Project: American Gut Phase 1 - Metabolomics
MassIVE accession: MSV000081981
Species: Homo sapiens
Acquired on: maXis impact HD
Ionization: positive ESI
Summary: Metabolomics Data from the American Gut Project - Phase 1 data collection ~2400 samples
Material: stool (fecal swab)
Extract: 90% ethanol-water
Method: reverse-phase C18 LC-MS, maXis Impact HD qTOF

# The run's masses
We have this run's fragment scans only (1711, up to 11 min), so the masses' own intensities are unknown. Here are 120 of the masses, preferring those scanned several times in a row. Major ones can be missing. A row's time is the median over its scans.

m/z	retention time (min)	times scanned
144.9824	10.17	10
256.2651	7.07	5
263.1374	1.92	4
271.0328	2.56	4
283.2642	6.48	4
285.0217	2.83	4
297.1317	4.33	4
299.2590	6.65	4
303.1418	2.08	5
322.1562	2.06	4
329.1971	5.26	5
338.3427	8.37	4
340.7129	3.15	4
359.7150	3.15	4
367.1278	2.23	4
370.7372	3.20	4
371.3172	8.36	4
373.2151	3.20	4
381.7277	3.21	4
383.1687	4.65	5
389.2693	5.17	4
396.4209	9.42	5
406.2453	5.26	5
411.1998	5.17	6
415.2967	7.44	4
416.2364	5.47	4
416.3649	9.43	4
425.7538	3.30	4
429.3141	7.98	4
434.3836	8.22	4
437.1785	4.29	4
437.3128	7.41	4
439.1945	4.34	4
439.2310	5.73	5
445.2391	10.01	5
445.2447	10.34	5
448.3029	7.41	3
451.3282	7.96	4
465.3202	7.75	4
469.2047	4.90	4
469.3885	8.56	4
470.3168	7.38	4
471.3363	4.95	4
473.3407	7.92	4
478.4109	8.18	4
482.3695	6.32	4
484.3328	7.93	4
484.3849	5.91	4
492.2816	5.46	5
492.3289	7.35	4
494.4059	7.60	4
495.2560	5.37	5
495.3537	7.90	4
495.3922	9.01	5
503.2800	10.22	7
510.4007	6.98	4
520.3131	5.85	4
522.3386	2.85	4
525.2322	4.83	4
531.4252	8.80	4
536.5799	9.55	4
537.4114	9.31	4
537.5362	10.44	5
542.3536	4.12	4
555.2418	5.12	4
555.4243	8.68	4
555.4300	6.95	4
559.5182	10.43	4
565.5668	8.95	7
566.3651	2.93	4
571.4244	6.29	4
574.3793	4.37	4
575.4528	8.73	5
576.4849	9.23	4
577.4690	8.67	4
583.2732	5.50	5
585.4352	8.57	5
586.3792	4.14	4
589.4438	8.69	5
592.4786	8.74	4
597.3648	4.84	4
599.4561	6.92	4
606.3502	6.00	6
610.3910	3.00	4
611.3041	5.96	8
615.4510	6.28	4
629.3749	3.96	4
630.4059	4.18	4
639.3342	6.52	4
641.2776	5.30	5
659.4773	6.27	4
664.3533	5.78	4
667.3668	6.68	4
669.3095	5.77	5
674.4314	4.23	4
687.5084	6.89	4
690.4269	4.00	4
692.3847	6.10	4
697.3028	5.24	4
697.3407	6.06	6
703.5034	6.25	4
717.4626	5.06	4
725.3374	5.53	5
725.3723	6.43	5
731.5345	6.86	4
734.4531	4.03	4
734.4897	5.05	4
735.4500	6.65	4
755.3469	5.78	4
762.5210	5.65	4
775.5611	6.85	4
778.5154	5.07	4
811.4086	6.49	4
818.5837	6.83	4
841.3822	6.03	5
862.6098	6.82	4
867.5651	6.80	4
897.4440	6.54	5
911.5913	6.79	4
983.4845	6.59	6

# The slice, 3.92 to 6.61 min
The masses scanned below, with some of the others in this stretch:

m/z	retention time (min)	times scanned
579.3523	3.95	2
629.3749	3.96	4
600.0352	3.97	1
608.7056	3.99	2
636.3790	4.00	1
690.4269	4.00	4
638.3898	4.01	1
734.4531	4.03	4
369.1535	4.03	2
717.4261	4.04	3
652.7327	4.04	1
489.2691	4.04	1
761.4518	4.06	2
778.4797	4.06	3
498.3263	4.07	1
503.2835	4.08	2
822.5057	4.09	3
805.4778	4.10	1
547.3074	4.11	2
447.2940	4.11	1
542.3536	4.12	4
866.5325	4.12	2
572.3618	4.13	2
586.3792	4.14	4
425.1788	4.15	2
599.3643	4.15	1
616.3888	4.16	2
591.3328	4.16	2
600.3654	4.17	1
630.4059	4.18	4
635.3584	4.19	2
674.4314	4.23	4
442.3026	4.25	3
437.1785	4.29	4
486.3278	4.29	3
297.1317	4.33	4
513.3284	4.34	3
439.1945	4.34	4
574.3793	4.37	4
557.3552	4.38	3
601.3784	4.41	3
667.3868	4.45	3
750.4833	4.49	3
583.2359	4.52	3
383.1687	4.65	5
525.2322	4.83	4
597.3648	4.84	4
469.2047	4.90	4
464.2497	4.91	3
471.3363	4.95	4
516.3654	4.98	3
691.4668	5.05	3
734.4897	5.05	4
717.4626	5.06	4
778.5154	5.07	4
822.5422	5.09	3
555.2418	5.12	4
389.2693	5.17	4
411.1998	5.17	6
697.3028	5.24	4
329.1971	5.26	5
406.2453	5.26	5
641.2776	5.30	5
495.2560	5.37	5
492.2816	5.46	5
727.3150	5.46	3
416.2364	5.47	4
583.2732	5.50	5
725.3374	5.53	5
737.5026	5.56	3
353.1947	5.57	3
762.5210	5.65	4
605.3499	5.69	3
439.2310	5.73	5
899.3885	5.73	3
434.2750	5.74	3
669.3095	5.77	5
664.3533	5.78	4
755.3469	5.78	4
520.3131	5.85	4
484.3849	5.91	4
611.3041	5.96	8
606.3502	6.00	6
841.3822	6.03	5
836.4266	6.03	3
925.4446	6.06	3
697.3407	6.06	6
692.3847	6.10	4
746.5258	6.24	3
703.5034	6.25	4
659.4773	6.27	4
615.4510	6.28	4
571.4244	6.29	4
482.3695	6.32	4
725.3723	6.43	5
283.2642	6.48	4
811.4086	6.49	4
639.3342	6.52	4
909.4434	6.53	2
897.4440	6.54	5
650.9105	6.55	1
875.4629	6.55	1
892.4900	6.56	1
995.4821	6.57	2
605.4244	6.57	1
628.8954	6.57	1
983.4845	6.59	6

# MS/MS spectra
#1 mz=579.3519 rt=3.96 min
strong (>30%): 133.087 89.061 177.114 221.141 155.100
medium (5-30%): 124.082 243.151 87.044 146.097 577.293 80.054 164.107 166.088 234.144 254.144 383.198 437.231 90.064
Ion formula probably C32H51O9+. This scan alone may not settle the call. Much of the strong signal is not assigned to this ion.

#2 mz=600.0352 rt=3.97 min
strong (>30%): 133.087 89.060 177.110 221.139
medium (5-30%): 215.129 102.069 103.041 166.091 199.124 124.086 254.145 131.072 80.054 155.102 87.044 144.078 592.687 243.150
By mass alone: 124.086 C6H10N3+, 89.060 C4H9O2+, 87.044 C4H7O2+. Possible markers: 89.060 (polyethylene glycol unit).

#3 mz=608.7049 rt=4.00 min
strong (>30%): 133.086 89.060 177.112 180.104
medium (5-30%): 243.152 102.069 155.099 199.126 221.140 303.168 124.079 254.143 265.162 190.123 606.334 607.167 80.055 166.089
By mass alone: 89.060 C4H9O2+. Possible markers: 89.060 (polyethylene glycol unit).

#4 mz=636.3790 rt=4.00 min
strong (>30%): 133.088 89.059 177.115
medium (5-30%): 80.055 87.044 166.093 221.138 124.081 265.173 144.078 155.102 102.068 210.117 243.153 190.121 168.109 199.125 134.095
Ion formula probably C27H58NO15+. The call may need more than this one scan.
Annotated peaks: 87.044 C4H7O2+; 89.059 C4H9O2+; 221.138 C10H21O5+

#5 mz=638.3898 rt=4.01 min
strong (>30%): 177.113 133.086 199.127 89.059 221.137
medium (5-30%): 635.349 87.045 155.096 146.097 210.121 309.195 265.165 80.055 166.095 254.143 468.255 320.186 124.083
By mass alone: 146.097 C10H12N+, 89.059 C4H9O2+. Possible markers: 89.059 (polyethylene glycol unit).

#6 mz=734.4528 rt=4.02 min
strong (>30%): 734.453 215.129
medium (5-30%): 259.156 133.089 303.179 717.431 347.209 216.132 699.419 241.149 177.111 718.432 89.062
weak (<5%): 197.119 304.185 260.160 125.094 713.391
Ion formula probably C33H68NO16+.
Annotated peaks: 215.129 C14H17NO+•; 259.156 C16H21NO2+•; 303.179 C15H27O6+; 347.209 C20H29NO4+•; 699.419 C33H63O15+ loss of H2O + NH3; 734.453 C33H68NO16+ (precursor)

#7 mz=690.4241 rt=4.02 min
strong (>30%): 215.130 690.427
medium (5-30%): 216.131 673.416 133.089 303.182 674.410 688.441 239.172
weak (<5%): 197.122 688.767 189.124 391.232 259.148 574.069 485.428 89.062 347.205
Ion formula probably C31H64NO15+. This ion alone may not settle the call.
Annotated peaks: 215.130 C14H17NO+•; 259.148 C20H19+; 690.427 C31H64NO15+ (precursor)

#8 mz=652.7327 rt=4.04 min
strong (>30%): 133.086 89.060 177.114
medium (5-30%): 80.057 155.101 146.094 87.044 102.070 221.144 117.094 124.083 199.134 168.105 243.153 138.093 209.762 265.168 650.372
By mass alone: 89.060 C4H9O2+, 87.044 C4H7O2+. Possible markers: 89.060 (polyethylene glycol unit).

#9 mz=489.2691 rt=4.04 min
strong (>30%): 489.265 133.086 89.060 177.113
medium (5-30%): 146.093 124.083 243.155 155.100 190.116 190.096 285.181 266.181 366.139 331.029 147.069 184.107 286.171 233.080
Ion formula probably C24H41O10+. This scan alone may not settle the call.

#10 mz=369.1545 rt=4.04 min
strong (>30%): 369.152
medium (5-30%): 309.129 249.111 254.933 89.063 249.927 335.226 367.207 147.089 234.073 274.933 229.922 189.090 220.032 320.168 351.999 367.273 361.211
Ion formula probably C16H26NaO8+. This scan alone may not settle the call.

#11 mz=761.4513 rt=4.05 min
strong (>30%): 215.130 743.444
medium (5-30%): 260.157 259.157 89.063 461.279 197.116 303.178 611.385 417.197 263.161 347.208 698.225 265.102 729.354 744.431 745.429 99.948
The ion is C35H69O17+. This scan alone may not settle the call.

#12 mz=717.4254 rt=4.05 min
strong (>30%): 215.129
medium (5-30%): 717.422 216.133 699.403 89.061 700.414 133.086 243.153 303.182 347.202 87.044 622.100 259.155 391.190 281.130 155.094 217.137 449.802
The ion is C33H65O16+. This scan alone may not settle the call.

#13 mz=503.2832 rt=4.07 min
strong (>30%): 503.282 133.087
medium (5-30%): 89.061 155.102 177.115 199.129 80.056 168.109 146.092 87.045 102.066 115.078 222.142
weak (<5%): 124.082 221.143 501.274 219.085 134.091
Ion formula probably C23H44NaO10+. This ion alone may not settle the call.

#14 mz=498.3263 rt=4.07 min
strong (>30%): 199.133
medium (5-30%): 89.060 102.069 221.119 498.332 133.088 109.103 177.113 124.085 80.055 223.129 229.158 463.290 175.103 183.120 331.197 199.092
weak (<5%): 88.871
Ion formula probably C23H48NO10+. This scan alone may not settle the call.
Annotated peaks: 89.060 C4H9O2+; 199.133 C11H19O3+; 221.119 C16H15N+•; 229.158 C16H21O+; 463.290 C23H43O9+ loss of H2O + NH3; 498.332 C23H48NO10+ (precursor)

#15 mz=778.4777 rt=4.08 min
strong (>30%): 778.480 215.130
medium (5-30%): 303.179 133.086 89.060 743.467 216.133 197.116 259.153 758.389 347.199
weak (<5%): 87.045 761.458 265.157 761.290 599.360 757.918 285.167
The ion is C35H72NO17+. This scan alone may not settle the call.
Annotated peaks: 89.060 C4H9O2+; 197.116 C11H17O3+; 215.130 C14H17NO+•; 259.153 C13H23O5+; 265.157 C19H21O+; 303.179 C15H27O6+; 347.199 C24H27O2+; 599.360 C28H55O13+; 778.480 C35H72NO17+ (precursor)

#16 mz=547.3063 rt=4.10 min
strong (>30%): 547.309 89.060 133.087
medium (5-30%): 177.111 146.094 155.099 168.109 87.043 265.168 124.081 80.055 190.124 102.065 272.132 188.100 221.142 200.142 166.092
By mass alone: 102.065 C3H8N3O+, 89.060 C4H9O2+, 87.043 C4H7O2+. Possible markers: 89.060 (polyethylene glycol unit).

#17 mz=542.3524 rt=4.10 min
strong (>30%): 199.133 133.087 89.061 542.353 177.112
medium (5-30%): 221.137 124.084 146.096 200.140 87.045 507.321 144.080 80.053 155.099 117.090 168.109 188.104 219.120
Ion formula probably C25H52NO11+. This scan alone may not settle the call.

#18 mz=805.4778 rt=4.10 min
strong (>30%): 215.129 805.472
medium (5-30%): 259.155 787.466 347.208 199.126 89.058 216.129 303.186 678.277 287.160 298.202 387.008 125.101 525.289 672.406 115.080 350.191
Ion formula probably C37H73O18+. This scan alone may not settle the call.

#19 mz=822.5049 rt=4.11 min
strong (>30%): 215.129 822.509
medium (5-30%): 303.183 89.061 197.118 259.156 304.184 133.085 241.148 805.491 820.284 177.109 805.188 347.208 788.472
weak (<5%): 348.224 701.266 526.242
The ion is C37H76NO18+. This scan alone may not settle the call.
Annotated peaks: 215.129 C14H17NO+•; 303.183 C18H25NO3+•; 822.509 C37H76NO18+ (precursor)

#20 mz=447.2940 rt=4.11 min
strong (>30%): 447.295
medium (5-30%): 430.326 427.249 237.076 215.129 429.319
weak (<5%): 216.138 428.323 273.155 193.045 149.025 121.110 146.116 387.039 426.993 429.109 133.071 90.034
Ion formula probably C21H44NaO8+. This ion alone may not settle the call.

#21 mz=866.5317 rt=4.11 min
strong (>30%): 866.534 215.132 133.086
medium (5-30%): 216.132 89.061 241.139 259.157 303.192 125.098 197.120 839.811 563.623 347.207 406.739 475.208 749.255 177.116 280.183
The ion is C39H80NO19+. This scan alone may not settle the call.

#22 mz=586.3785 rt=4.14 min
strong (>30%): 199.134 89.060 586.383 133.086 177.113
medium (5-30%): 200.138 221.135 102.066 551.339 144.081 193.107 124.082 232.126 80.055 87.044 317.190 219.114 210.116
Ion C27H56NO12+, likely [M+NH4]+ of C27H52O12; structure open. This scan alone may not settle the call.
Annotated peaks: 87.044 C4H7O2+; 89.060 C4H9O2+; 193.107 C8H17O5+; 199.134 C11H19O3+; 317.190 C23H25O+; 551.339 C27H51O11+ loss of H2O + NH3; 586.383 C27H56NO12+ (precursor)

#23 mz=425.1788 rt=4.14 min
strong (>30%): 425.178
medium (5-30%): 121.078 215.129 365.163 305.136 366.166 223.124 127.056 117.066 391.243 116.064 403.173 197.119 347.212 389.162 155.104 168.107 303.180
Ion formula probably C19H30NaO9+. This scan alone may not settle the call.

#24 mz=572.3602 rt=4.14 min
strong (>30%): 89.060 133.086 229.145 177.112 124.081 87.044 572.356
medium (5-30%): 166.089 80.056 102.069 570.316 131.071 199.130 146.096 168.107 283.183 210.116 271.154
Ion formula probably C26H54NO12+. This scan alone may not settle the call.

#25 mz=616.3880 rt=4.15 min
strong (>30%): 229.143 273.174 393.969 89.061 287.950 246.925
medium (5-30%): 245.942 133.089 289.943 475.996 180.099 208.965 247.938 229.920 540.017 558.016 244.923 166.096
Ion formula probably C28H58NO13+. This scan alone may not settle the call. Much of the strong signal is not assigned to this ion.

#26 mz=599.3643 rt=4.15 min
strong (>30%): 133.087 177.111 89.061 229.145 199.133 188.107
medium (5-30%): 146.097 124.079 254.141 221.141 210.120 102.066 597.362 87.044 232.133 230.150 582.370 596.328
Ion formula probably C28H55O13+. This scan alone may not settle the call. Much of the strong signal is not assigned to this ion.

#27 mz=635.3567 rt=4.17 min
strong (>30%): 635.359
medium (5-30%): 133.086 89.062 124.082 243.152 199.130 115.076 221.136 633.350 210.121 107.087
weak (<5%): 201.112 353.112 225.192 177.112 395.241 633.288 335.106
Ion formula probably C29H56NaO13+. This ion alone may not settle the call.

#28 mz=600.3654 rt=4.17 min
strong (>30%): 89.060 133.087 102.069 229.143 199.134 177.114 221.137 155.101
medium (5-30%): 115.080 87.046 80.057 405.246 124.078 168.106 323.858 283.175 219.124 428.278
Ion formula probably C31H55NO8P+.
Annotated peaks: 199.134 C14H17N+•; 219.124 C13H17NO2+•; 229.143 C12H21O4+; 428.278 C19H43NO7P+

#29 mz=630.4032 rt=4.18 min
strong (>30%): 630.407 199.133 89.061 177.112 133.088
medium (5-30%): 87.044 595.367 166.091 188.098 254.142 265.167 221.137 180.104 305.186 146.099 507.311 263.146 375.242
Ion formula probably C29H60NO13+. This scan alone may not settle the call.
Annotated peaks: 87.044 C4H7O2+; 199.133 C11H19O3+; 221.137 C10H21O5+; 265.167 C15H23NO3+•; 595.367 C29H55O12+ loss of H2O + NH3; 630.407 C29H60NO13+ (precursor)

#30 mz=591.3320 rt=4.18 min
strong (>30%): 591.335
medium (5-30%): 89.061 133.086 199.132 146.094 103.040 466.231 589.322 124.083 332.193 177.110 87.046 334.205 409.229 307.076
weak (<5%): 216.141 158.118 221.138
Elutes with scan 22, and together they fit one molecule, C27H52O12, as [M+NH4]+ there and [M+Na]+ here. From this scan alone: By mass alone: 158.118 C8H16NO2+, 103.040 C4H7O3+.

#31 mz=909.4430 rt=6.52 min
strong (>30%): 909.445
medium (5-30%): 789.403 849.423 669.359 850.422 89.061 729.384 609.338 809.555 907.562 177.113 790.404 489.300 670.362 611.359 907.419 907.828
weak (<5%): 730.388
Ion formula probably C44H70NaO18+.
Annotated peaks: 609.338 C34H50NaO8+; 669.359 C36H54NaO10+; 849.423 C42H66NaO16+ loss of C2H4O2; 909.445 C44H70NaO18+ (precursor)

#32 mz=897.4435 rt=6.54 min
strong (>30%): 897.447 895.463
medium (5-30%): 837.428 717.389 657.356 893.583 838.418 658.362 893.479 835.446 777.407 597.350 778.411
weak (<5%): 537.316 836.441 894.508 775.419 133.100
Ion formula probably C43H70NaO18+. This scan alone may not settle the call.

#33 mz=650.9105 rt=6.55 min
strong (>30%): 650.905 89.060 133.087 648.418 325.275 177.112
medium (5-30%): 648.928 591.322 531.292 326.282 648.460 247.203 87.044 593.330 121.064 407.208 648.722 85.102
By mass alone: 89.060 C4H9O2+, 87.044 C4H7O2+, 85.102 C6H13+. Possible markers: 89.060 (polyethylene glycol unit).

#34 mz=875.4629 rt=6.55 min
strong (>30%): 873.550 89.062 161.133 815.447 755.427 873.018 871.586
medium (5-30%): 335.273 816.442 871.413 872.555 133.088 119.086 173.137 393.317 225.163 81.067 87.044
Ion formula probably C43H71O18+. This scan alone may not settle the call.

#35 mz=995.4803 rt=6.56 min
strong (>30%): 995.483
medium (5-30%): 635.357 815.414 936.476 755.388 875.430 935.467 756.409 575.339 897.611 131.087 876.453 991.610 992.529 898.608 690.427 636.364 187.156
Ion formula probably C48H76NaO20+. This scan alone may not settle the call.
Annotated peaks: 690.427 C37H63NaO10+•; 815.414 C42H64NaO14+; 875.430 C42H67O19+; 876.453 C46H68O16+•; 935.467 C48H71O18+; 995.483 C48H76NaO20+ (precursor)

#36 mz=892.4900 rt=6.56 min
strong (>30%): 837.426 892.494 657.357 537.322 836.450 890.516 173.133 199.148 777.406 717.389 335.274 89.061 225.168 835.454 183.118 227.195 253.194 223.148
Ion formula probably C43H74NO18+. This ion alone may not settle the call.
Annotated peaks: 89.061 C4H9O2+; 173.133 C13H17+; 199.148 C15H19+; 223.148 C17H19+; 253.194 C19H25+; 335.274 C25H35+; 717.389 C32H61O17+; 777.406 C41H61O14+; 835.454 C40H69NO17+•; 892.494 C43H74NO18+ (precursor)

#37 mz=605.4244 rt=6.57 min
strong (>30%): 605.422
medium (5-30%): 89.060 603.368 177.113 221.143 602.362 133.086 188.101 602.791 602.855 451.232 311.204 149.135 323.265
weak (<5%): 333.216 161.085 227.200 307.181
Ion formula probably C32H61O10+.

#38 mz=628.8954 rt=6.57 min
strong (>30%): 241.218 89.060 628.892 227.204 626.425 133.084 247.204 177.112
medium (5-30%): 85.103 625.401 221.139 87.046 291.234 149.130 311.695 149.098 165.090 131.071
By mass alone: 89.060 C4H9O2+. Possible markers: 89.060 (polyethylene glycol unit).

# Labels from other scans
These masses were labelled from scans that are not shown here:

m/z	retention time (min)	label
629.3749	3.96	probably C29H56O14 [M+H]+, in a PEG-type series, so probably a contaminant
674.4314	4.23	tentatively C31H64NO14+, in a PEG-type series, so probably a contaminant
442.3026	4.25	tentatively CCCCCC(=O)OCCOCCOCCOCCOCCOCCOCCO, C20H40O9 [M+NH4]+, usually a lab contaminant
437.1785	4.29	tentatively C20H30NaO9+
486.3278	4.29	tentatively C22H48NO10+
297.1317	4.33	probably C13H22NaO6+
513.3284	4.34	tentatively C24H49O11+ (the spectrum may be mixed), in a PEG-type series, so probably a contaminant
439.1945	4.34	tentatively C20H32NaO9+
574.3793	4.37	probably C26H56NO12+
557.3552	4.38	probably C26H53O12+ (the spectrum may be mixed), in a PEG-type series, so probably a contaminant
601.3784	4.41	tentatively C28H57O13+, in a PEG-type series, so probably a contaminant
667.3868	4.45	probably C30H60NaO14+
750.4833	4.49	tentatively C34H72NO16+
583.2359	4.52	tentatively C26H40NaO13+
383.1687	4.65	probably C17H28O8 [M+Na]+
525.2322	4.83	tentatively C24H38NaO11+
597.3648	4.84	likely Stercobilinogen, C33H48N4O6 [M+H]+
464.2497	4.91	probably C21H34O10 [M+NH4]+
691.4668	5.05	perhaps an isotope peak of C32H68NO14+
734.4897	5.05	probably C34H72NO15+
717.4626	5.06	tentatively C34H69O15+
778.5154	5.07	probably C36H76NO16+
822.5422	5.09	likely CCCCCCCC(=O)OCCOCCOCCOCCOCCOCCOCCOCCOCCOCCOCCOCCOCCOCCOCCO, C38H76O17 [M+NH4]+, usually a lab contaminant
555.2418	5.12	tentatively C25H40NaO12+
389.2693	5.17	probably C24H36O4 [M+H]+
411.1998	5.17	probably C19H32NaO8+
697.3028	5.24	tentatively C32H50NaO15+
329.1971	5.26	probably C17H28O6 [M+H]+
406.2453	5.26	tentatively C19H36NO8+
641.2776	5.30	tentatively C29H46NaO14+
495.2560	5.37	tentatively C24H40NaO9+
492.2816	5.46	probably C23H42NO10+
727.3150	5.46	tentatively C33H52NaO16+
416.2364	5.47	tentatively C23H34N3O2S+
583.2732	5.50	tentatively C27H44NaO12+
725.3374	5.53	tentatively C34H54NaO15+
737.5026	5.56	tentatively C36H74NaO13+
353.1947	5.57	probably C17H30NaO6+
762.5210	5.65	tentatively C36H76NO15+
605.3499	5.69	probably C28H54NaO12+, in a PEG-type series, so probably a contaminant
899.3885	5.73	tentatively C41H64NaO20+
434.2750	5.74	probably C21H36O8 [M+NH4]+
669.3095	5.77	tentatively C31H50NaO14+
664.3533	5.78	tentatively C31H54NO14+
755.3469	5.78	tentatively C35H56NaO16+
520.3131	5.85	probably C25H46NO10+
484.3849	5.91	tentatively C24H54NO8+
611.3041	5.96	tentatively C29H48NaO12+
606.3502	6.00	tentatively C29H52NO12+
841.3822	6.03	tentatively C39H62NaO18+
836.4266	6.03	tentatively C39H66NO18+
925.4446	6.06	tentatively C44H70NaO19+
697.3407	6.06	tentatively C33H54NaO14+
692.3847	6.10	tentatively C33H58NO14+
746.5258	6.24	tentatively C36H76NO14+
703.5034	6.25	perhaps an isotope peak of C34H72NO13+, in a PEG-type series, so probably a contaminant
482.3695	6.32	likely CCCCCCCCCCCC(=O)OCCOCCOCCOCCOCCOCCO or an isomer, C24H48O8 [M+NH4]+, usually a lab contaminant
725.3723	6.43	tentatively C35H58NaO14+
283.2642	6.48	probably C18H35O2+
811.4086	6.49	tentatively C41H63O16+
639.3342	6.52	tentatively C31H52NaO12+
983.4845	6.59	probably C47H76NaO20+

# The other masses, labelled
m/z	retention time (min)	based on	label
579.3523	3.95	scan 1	tentatively C32H51O9+ (the spectrum may be mixed), in a PEG-type series, so probably a contaminant
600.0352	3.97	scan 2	unknown
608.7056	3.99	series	probably an ethoxylated polymer, in a series 44.026 Da apart in neutral mass
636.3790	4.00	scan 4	tentatively C27H58NO15+
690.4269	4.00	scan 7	tentatively C31H64NO15+, in a PEG-type series, so probably a contaminant
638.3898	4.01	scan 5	unknown
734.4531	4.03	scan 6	tentatively C33H68NO16+, in a PEG-type series, so probably a contaminant
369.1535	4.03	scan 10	tentatively C16H26NaO8+
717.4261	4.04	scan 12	probably C33H65O16+, in a PEG-type series, so probably a contaminant
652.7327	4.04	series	probably an ethoxylated polymer, in a series 44.026 Da apart in neutral mass
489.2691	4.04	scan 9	tentatively C24H41O10+
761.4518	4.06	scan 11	probably C35H69O17+, in a PEG-type series, so probably a contaminant
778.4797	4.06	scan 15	probably C35H72NO17+, in a PEG-type series, so probably a contaminant
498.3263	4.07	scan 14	tentatively C23H48NO10+, in a PEG-type series, so probably a contaminant
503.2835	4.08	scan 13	tentatively C23H44NaO10+
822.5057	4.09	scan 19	probably C37H76NO18+, in a PEG-type series, so probably a contaminant
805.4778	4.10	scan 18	tentatively C37H73O18+, in a PEG-type series, so probably a contaminant
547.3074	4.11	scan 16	unknown
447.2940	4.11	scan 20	tentatively C21H44NaO8+
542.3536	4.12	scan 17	tentatively C25H52NO11+, in a PEG-type series, so probably a contaminant
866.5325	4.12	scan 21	probably C39H80NO19+, in a PEG-type series, so probably a contaminant
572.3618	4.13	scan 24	tentatively C26H54NO12+
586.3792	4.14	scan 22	probably C27H52O12 [M+NH4]+, in a PEG-type series, so probably a contaminant
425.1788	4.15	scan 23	tentatively C19H30NaO9+
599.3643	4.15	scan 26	tentatively C28H55O13+ (the spectrum may be mixed)
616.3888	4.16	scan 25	tentatively C28H58NO13+ (the spectrum may be mixed)
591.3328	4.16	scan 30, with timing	probably [M+Na]+ of the molecule that gives 586.3792 (C27H52O12), in a PEG-type series, so probably a contaminant
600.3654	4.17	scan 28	tentatively C31H55NO8P+
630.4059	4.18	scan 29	tentatively C29H60NO13+, in a PEG-type series, so probably a contaminant
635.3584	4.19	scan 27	tentatively C29H56NaO13+
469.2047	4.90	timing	probably [M+Na]+ of the molecule that gives 464.2497 (C21H34O10)
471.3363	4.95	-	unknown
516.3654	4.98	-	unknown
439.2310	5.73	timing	probably [M+Na]+ of the molecule that gives 434.2750 (C21H36O8)
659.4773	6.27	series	probably an ethoxylated polymer, in a series 44.026 Da apart in neutral mass
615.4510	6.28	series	probably an ethoxylated polymer, in a series 44.026 Da apart in neutral mass
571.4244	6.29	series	probably an ethoxylated polymer, in a series 44.026 Da apart in neutral mass
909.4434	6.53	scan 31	tentatively C44H70NaO18+
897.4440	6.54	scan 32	tentatively C43H70NaO18+
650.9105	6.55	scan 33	unknown
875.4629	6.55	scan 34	tentatively C43H71O18+
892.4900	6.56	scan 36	tentatively C43H74NO18+
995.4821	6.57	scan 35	tentatively C48H76NaO20+
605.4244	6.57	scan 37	tentatively C32H61O10+
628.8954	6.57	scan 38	unknown

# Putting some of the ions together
- At 4.14 min, 2 masses probably come from one molecule, C27H52O12, in a PEG-type series, so probably a contaminant: 586.3792 [M+NH4]+ and 591.3328 [M+Na]+.
- At 4.91 min, 2 masses probably come from one molecule, C21H34O10: 464.2497 [M+NH4]+ and 469.2047 [M+Na]+.
- At 5.74 min, 2 masses probably come from one molecule, C21H36O8: 434.2750 [M+NH4]+ and 439.2310 [M+Na]+.